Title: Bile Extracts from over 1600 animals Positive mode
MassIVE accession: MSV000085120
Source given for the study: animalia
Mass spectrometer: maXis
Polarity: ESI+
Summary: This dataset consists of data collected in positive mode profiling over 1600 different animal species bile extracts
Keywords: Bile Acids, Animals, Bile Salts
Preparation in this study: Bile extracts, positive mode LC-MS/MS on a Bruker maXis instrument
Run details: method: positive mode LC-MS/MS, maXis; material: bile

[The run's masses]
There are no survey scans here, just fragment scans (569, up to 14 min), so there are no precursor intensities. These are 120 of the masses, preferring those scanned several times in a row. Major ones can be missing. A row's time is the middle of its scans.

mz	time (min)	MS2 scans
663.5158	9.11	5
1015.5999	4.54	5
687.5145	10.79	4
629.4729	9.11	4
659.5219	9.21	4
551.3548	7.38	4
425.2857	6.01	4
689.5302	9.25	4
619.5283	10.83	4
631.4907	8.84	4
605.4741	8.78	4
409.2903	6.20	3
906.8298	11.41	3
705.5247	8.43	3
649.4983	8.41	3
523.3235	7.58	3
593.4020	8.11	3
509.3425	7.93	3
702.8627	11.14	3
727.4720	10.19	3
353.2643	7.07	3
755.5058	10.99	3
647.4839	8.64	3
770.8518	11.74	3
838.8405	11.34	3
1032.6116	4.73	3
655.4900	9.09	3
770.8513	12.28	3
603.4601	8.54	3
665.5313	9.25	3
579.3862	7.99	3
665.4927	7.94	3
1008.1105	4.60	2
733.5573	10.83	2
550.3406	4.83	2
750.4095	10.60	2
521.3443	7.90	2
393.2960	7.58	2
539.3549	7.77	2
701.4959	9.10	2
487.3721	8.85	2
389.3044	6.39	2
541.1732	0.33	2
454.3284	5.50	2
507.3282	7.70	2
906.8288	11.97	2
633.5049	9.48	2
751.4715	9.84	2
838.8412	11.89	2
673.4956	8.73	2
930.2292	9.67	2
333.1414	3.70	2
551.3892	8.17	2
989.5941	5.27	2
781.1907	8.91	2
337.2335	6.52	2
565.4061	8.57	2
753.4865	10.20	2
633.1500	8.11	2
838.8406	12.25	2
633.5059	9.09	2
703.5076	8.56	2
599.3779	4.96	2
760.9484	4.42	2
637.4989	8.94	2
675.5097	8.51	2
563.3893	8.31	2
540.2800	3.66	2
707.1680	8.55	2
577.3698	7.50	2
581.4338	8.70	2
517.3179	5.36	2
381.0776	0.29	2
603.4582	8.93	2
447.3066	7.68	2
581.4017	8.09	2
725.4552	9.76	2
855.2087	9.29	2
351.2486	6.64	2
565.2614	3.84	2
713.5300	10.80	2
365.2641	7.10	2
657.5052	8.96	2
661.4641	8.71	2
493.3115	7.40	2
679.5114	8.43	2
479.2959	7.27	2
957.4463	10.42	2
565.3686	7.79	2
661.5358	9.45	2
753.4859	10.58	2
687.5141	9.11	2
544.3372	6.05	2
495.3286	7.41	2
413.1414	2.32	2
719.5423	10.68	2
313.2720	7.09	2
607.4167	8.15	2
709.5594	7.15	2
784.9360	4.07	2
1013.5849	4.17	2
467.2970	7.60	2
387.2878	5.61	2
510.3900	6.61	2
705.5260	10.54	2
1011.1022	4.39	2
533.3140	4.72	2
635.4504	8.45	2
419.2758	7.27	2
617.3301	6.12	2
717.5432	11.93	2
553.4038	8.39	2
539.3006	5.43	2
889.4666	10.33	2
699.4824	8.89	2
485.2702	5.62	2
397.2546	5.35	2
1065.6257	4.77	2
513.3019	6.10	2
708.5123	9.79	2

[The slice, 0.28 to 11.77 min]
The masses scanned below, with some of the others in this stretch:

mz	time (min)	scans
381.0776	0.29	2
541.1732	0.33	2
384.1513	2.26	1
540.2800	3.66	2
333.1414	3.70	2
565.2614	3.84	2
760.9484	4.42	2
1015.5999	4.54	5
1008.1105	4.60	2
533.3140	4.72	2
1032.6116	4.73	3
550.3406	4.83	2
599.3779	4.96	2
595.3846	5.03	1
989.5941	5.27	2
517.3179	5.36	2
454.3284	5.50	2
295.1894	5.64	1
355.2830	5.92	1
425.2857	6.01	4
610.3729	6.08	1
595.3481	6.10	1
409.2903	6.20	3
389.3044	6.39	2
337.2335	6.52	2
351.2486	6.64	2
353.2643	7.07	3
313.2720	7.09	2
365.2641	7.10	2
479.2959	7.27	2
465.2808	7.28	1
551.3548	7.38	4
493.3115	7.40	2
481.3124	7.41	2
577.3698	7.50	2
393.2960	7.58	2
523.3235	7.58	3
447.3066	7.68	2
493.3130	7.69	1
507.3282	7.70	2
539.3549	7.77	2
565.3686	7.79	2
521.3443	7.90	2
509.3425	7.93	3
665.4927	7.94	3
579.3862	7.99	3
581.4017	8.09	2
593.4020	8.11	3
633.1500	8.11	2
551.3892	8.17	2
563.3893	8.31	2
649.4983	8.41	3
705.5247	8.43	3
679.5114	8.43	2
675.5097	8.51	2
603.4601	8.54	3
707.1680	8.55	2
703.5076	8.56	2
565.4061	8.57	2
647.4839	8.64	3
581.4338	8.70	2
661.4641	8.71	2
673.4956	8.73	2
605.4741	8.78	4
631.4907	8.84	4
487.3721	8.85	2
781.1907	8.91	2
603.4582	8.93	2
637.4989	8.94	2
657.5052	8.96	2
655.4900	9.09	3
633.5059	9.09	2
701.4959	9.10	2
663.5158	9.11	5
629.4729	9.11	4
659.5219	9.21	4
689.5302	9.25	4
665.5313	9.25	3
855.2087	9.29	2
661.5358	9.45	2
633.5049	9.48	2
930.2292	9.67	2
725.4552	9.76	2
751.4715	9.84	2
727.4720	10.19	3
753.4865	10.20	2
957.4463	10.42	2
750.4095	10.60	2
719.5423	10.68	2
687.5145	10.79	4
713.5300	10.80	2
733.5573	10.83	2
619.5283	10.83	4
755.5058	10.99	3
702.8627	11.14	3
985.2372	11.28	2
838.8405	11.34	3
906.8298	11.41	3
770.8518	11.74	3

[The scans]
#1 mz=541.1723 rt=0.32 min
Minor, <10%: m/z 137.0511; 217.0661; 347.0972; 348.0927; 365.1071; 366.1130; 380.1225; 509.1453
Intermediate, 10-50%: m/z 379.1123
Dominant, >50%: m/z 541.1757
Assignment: Precursor loses CH4O to 509.1453, C12H20O10 to 217.0661. Candidate ion formulas, none certain: C27H30N2O8P+, score 0.08.

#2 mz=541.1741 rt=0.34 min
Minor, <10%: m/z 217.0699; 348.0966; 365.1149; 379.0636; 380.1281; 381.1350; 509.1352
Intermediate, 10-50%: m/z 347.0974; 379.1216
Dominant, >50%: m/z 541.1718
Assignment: Best ion formula, uncertain: C19H34NaO16+. Class: Organooxygen compounds.
Peak formulas, by exact mass: 541.1718 = C19H34NaO16+ (precursor); 381.1350 = C13H26NaO11+; 379.1216 = C13H24NaO11+; 217.0699 = C9H13O6+

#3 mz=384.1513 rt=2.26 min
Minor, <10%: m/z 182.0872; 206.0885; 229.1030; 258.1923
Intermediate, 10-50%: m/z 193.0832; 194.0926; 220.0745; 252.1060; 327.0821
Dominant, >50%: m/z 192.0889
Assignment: Candidate ion formulas, none certain: C18H21F3N3O3+, score 0.23.

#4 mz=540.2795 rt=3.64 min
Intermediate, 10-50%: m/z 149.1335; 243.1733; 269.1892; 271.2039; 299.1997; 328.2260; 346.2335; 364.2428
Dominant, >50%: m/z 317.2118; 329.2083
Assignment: Best ion formula, uncertain: C27H42NO10+.
Peak formulas, by exact mass: 329.2083 = C21H29O3+; 328.2260 = C21H30NO2+; 317.2118 = C20H29O3+; 299.1997 = C20H27O2+; 271.2039 = C19H27O+; 269.1892 = C19H25O+; 243.1733 = C17H23O+; 149.1335 = C11H17+

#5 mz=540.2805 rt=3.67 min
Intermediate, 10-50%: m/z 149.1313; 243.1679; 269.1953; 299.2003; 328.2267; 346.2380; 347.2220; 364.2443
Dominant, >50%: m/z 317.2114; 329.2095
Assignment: Best ion formula, uncertain: C27H42NO10+.
Peak formulas, by exact mass: 347.2220 = C21H31O4+; 346.2380 = C21H32NO3+; 329.2095 = C21H29O3+; 328.2267 = C21H30NO2+; 317.2114 = C20H29O3+; 299.2003 = C20H27O2+; 149.1313 = C11H17+

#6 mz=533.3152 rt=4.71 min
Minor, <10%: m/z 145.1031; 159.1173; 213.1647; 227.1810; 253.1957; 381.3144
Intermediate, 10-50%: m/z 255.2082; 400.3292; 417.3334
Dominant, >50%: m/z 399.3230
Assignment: Ion formula C27H49O8S+; adduct and structure open. Much of the strong signal is not assigned to this ion.

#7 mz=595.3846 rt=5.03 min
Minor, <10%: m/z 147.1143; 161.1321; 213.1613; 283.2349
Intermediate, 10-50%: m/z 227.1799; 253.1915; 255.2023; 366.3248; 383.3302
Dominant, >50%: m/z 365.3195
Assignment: Best ion formula, uncertain: C33H55O9+. Class: Steroids and steroid derivatives.
Peak formulas, by exact mass: 383.3302 = C27H43O+; 365.3195 = C27H41+; 227.1799 = C17H23+; 161.1321 = C12H17+
Possible structures for C33H56O10 [M+H-H2O]+ (probability): cholestane-3,7,12,25-tetrol-3-glucuronide, CC(CCCC(C)(C)O)C1CCC2C3C(O)CC4CC(OC5OC(C(=O)O)C(O)C(O)C5O)CCC4(C)C3CC(O)C12C: 0.35; CC(C)CC(CC(C)C1CCC2C3C(O)CC4CC(O)CCC4(C)C3CC(O)C12C)OC1OC(C(=O)O)C(O)C(O)C1O: 0.04; other: 0.61

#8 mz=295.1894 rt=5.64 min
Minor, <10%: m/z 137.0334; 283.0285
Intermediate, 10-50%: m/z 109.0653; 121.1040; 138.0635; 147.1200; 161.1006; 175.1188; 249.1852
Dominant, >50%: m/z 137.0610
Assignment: C17H27O4+; most likely C17H26O4 as [M+H]+. No structure assigned.

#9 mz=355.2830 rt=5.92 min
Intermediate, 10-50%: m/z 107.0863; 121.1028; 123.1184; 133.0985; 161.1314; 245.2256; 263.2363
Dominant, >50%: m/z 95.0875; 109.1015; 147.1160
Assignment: Ion formula C21H39O4+; adduct and structure open. Class: Fatty Acyls.
Peak formulas, by exact mass: 263.2363 = C18H31O+ loss of C3H8O3; 245.2256 = C18H29+; 161.1314 = C12H17+; 147.1160 = C11H15+; 109.1015 = C8H13+; 107.0863 = C8H11+

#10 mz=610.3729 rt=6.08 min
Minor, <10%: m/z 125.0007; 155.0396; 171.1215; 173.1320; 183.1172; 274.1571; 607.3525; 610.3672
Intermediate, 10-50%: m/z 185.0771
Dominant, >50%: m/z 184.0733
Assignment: A weak lead: PC 21:1;O2, C29H56NO10P, [M+H]+.
Peak formulas, by exact mass: 610.3672 = C29H57NO10P+ (precursor); 184.0733 = C5H15NO4P+; 125.0007 = C2H6O4P+

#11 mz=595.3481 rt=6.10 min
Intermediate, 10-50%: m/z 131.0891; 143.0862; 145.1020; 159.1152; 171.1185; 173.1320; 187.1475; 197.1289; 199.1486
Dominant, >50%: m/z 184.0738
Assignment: By mass alone: 173.1320 C13H17+, 145.1020 C11H13+, 143.0862 C11H11+.

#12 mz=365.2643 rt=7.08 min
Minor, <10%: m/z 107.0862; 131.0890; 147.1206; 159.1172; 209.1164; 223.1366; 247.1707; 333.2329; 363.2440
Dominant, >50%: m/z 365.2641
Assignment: By mass alone: 159.1172 C12H15+, 107.0862 C8H11+.

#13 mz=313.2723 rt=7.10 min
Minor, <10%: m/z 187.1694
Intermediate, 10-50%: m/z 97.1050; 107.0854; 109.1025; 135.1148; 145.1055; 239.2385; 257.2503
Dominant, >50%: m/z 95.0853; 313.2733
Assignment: Ion formula C19H37O3+; adduct and structure open.

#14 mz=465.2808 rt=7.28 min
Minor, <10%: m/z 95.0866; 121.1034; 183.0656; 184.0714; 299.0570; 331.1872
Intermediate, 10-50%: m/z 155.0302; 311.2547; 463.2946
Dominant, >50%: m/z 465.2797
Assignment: By mass alone: 95.0866 C7H11+.

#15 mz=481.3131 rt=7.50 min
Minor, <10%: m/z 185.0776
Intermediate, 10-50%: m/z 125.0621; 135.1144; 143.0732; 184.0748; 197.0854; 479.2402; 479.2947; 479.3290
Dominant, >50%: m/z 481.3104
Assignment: Unknown.

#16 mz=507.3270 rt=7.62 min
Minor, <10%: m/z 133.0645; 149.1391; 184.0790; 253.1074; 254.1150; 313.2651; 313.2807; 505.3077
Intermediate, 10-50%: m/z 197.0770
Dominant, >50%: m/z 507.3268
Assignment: By mass alone: 149.1391 C5H17N4O+.

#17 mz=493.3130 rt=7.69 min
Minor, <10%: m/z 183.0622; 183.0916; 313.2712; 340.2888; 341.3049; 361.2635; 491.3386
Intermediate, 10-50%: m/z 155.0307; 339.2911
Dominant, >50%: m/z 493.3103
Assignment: Best ion formula, uncertain: C26H46NaO7+.
Peak formulas, by exact mass: 493.3103 = C26H46NaO7+ (precursor); 341.3049 = C21H41O3+; 339.2911 = C21H39O3+; 313.2712 = C19H37O3+; 183.0622 = C7H12NaO4+; 155.0307 = C5H8NaO4+

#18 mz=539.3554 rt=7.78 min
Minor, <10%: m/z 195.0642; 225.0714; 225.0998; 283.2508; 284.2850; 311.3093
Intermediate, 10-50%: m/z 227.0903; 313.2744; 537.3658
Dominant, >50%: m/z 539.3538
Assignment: No confident match or formula.

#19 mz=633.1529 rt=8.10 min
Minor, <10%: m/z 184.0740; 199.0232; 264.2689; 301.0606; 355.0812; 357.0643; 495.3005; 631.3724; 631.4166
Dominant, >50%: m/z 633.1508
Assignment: Likely siloxane background ion. A better scan would help confirm this.

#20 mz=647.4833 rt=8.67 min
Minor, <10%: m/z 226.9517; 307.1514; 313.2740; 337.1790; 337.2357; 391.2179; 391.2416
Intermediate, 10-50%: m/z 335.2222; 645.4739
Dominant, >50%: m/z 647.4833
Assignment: Best ion formula, uncertain: C37H68NaO7+.

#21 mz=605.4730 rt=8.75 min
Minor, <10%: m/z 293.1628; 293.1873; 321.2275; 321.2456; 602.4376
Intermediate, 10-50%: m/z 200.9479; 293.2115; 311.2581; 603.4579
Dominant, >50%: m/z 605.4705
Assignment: Unknown.

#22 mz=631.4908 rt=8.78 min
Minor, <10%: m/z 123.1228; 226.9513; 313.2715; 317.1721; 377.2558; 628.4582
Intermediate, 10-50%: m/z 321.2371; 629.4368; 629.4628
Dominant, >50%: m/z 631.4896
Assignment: Best ion formula, uncertain: C37H68NaO6+. A better scan would help confirm this.

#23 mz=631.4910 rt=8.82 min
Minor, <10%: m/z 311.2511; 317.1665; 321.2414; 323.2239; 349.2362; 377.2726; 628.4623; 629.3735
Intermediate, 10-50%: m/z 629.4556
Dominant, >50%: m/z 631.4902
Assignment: Best ion formula, uncertain: C37H68NaO6+. A better scan would help confirm this.

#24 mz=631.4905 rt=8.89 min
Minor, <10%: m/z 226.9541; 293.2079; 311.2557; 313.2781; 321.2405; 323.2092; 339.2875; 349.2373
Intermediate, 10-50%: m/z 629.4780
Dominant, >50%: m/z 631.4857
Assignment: Best ion formula, uncertain: C37H68NaO6+. A better scan would help confirm this.

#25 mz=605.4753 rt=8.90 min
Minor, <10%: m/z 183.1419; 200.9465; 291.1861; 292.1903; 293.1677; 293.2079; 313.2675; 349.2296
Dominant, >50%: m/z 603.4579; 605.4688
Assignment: Best ion formula, uncertain: C35H66NaO6+. A better scan would help confirm this.

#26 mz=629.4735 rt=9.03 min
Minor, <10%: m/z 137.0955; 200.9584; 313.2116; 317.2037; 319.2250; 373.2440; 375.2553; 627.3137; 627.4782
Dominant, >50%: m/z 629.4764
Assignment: Best ion formula, uncertain: C37H66NaO6+. A better scan would help confirm this.

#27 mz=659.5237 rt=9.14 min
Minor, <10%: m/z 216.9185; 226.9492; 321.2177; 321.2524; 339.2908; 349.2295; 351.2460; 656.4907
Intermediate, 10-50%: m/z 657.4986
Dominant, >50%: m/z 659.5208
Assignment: Best ion formula, uncertain: C39H72NaO6+. A better scan would help confirm this.

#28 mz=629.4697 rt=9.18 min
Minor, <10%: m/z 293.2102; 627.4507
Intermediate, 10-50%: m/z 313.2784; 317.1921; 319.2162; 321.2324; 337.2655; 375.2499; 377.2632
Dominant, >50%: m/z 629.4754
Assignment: Best ion formula, uncertain: C37H66NaO6+. A better scan would help confirm this.

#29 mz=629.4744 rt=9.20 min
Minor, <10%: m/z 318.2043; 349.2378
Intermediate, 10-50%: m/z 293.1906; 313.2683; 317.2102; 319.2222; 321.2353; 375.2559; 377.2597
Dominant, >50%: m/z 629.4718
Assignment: Best ion formula, uncertain: C37H66NaO6+.
Peak formulas, by exact mass: 629.4718 = C37H66NaO6+ (precursor); 349.2378 = C21H33O4+; 319.2222 = C18H32NaO3+; 293.1906 = C21H25O+

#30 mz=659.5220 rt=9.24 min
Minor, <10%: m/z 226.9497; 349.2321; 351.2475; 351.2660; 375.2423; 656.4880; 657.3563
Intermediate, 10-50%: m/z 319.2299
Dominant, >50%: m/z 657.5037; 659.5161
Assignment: Best ion formula, uncertain: C39H72NaO6+. A better scan would help confirm this.

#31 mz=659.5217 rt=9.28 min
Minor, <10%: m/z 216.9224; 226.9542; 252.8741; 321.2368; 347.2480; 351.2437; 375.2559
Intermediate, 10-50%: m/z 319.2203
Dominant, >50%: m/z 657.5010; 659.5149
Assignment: Best ion formula, uncertain: C39H72NaO6+.

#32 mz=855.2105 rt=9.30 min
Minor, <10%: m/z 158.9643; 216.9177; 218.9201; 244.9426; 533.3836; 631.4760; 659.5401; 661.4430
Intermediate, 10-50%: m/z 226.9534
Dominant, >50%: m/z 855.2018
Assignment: Likely siloxane background ion. A better scan would help confirm this.

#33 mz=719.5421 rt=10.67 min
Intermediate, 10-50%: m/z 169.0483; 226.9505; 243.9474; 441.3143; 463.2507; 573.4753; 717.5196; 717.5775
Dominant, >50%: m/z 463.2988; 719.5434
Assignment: Best ion formula, uncertain: C41H76NaO8+.
Peak formulas, by exact mass: 719.5434 = C41H76NaO8+ (precursor); 573.4753 = C33H65O7+; 463.2988 = C25H44NaO6+; 441.3143 = C23H46NaO6+; 169.0483 = C8H9O4+
Possible structures for C41H76O8 [M+Na]+ (probability): 2,3-diacetyloxypropyl 12-hexadecanoyloxyoctadecanoate, CCCCCCCCCCCCCCCC(=O)OC(CCCCCC)CCCCCCCCCCC(=O)OCC(COC(C)=O)OC(C)=O: 0.10; CCCCCCCCCCCCCCCC(=O)OCC(COC(=O)CCCCCCCCCCCCCCC)OC(=O)CCCC(=O)OC: 0.07; other: 0.83

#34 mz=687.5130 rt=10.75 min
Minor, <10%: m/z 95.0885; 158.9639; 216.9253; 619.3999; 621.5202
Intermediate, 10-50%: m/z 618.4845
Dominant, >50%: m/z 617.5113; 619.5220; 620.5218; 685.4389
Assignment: Likely inorganic or metal-containing ion.

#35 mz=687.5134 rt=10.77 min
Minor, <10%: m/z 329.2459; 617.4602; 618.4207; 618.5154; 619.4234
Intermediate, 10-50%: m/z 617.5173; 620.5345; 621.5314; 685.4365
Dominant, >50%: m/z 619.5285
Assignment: Likely inorganic or metal-containing ion.

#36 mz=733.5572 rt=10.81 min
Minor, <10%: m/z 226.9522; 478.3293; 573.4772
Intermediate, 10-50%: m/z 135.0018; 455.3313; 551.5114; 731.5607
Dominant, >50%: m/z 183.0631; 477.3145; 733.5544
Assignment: Best ion formula, uncertain: C42H78NaO8+.
Peak formulas, by exact mass: 733.5544 = C42H78NaO8+ (precursor); 551.5114 = C37H68NaO+; 477.3145 = C26H46NaO6+; 455.3313 = C24H48NaO6+; 183.0631 = C7H12NaO4+

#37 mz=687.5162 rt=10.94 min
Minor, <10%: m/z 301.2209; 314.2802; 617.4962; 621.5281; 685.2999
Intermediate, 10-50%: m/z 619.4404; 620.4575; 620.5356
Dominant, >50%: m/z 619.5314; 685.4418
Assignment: Likely inorganic or metal-containing ion.

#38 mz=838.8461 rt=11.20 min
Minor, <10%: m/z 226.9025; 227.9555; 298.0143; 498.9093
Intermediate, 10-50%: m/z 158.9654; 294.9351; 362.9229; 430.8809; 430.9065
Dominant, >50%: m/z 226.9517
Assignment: Likely salt cluster ion: C12H8O20F6Na11+.

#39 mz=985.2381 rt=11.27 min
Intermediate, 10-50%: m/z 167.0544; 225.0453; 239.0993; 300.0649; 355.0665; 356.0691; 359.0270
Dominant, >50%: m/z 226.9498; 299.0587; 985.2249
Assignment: Likely siloxane background ion.

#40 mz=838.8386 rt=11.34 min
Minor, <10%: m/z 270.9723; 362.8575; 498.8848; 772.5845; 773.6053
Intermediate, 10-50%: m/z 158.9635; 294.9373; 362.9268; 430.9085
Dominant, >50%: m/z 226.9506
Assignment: Likely salt cluster ion.

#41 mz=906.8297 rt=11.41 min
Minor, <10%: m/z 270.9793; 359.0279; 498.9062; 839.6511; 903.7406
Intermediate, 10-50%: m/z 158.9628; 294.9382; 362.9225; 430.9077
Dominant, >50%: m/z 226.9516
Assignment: Likely salt cluster ion. A better scan would help confirm this.

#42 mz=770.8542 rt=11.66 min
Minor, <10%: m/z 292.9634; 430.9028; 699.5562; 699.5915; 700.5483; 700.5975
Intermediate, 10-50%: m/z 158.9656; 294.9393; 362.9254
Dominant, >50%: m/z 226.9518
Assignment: Likely salt cluster ion.

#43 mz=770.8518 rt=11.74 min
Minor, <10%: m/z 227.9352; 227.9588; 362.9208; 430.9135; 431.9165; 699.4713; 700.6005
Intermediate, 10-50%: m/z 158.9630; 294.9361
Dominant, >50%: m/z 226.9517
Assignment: Likely salt cluster ion. A better scan would help confirm this.

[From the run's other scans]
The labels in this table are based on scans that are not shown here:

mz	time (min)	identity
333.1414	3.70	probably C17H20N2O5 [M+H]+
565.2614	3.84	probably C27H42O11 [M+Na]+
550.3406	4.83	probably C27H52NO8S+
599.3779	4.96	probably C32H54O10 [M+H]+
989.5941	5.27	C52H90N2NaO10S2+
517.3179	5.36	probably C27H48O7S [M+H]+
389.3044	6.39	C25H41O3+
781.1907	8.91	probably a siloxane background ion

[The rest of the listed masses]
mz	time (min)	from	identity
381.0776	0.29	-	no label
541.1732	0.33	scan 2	tentatively C19H34NaO16+
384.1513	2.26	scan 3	no label
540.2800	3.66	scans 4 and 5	tentatively C27H42NO10+
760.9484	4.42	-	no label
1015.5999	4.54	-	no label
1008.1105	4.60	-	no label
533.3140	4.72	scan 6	probably C27H49O8S+ (the spectrum may be mixed)
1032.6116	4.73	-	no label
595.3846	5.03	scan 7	tentatively C33H55O9+
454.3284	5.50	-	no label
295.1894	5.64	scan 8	probably C17H26O4 [M+H]+
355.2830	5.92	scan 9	C21H39O4+
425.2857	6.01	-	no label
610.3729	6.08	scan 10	tentatively PC 21:1;O2, C29H56NO10P [M+H]+
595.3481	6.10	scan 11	no label
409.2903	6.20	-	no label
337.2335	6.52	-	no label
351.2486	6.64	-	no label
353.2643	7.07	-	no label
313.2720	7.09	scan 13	probably C19H37O3+
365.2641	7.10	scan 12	no label
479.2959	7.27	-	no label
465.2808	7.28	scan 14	no label
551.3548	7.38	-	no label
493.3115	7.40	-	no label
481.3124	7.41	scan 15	no label
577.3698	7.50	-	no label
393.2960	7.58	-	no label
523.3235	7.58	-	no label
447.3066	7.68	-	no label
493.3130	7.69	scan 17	tentatively C26H46NaO7+
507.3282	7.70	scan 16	no label
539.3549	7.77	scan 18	no label
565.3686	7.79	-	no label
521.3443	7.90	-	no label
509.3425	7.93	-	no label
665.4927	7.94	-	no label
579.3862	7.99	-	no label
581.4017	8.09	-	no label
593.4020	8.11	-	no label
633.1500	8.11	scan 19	probably a siloxane background ion
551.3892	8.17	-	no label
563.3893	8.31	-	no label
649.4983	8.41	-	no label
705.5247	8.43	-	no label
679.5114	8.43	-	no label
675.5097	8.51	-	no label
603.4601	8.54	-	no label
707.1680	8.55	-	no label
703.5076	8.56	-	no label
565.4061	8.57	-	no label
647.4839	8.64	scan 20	tentatively C37H68NaO7+
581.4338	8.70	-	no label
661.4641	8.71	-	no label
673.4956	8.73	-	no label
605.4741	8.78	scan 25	tentatively C35H66NaO6+
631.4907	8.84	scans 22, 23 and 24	tentatively C37H68NaO6+
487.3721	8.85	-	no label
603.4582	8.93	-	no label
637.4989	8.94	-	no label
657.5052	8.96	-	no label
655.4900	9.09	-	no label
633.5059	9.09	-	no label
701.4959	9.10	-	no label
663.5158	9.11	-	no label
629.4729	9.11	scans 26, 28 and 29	tentatively C37H66NaO6+
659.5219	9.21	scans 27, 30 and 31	tentatively C39H72NaO6+
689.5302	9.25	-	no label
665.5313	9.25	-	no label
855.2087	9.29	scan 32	probably a siloxane background ion
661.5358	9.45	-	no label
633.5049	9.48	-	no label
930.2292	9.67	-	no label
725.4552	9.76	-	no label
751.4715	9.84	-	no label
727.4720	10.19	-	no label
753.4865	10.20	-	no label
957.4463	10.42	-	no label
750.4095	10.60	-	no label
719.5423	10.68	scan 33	tentatively C41H76NaO8+
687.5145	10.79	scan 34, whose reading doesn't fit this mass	no label
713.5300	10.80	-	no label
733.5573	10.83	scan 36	tentatively C42H78NaO8+
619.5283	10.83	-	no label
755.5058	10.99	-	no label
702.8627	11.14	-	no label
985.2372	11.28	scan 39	probably a siloxane background ion
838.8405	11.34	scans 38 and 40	probably a salt cluster ion
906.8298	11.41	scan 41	probably a salt cluster ion
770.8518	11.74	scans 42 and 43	probably a salt cluster ion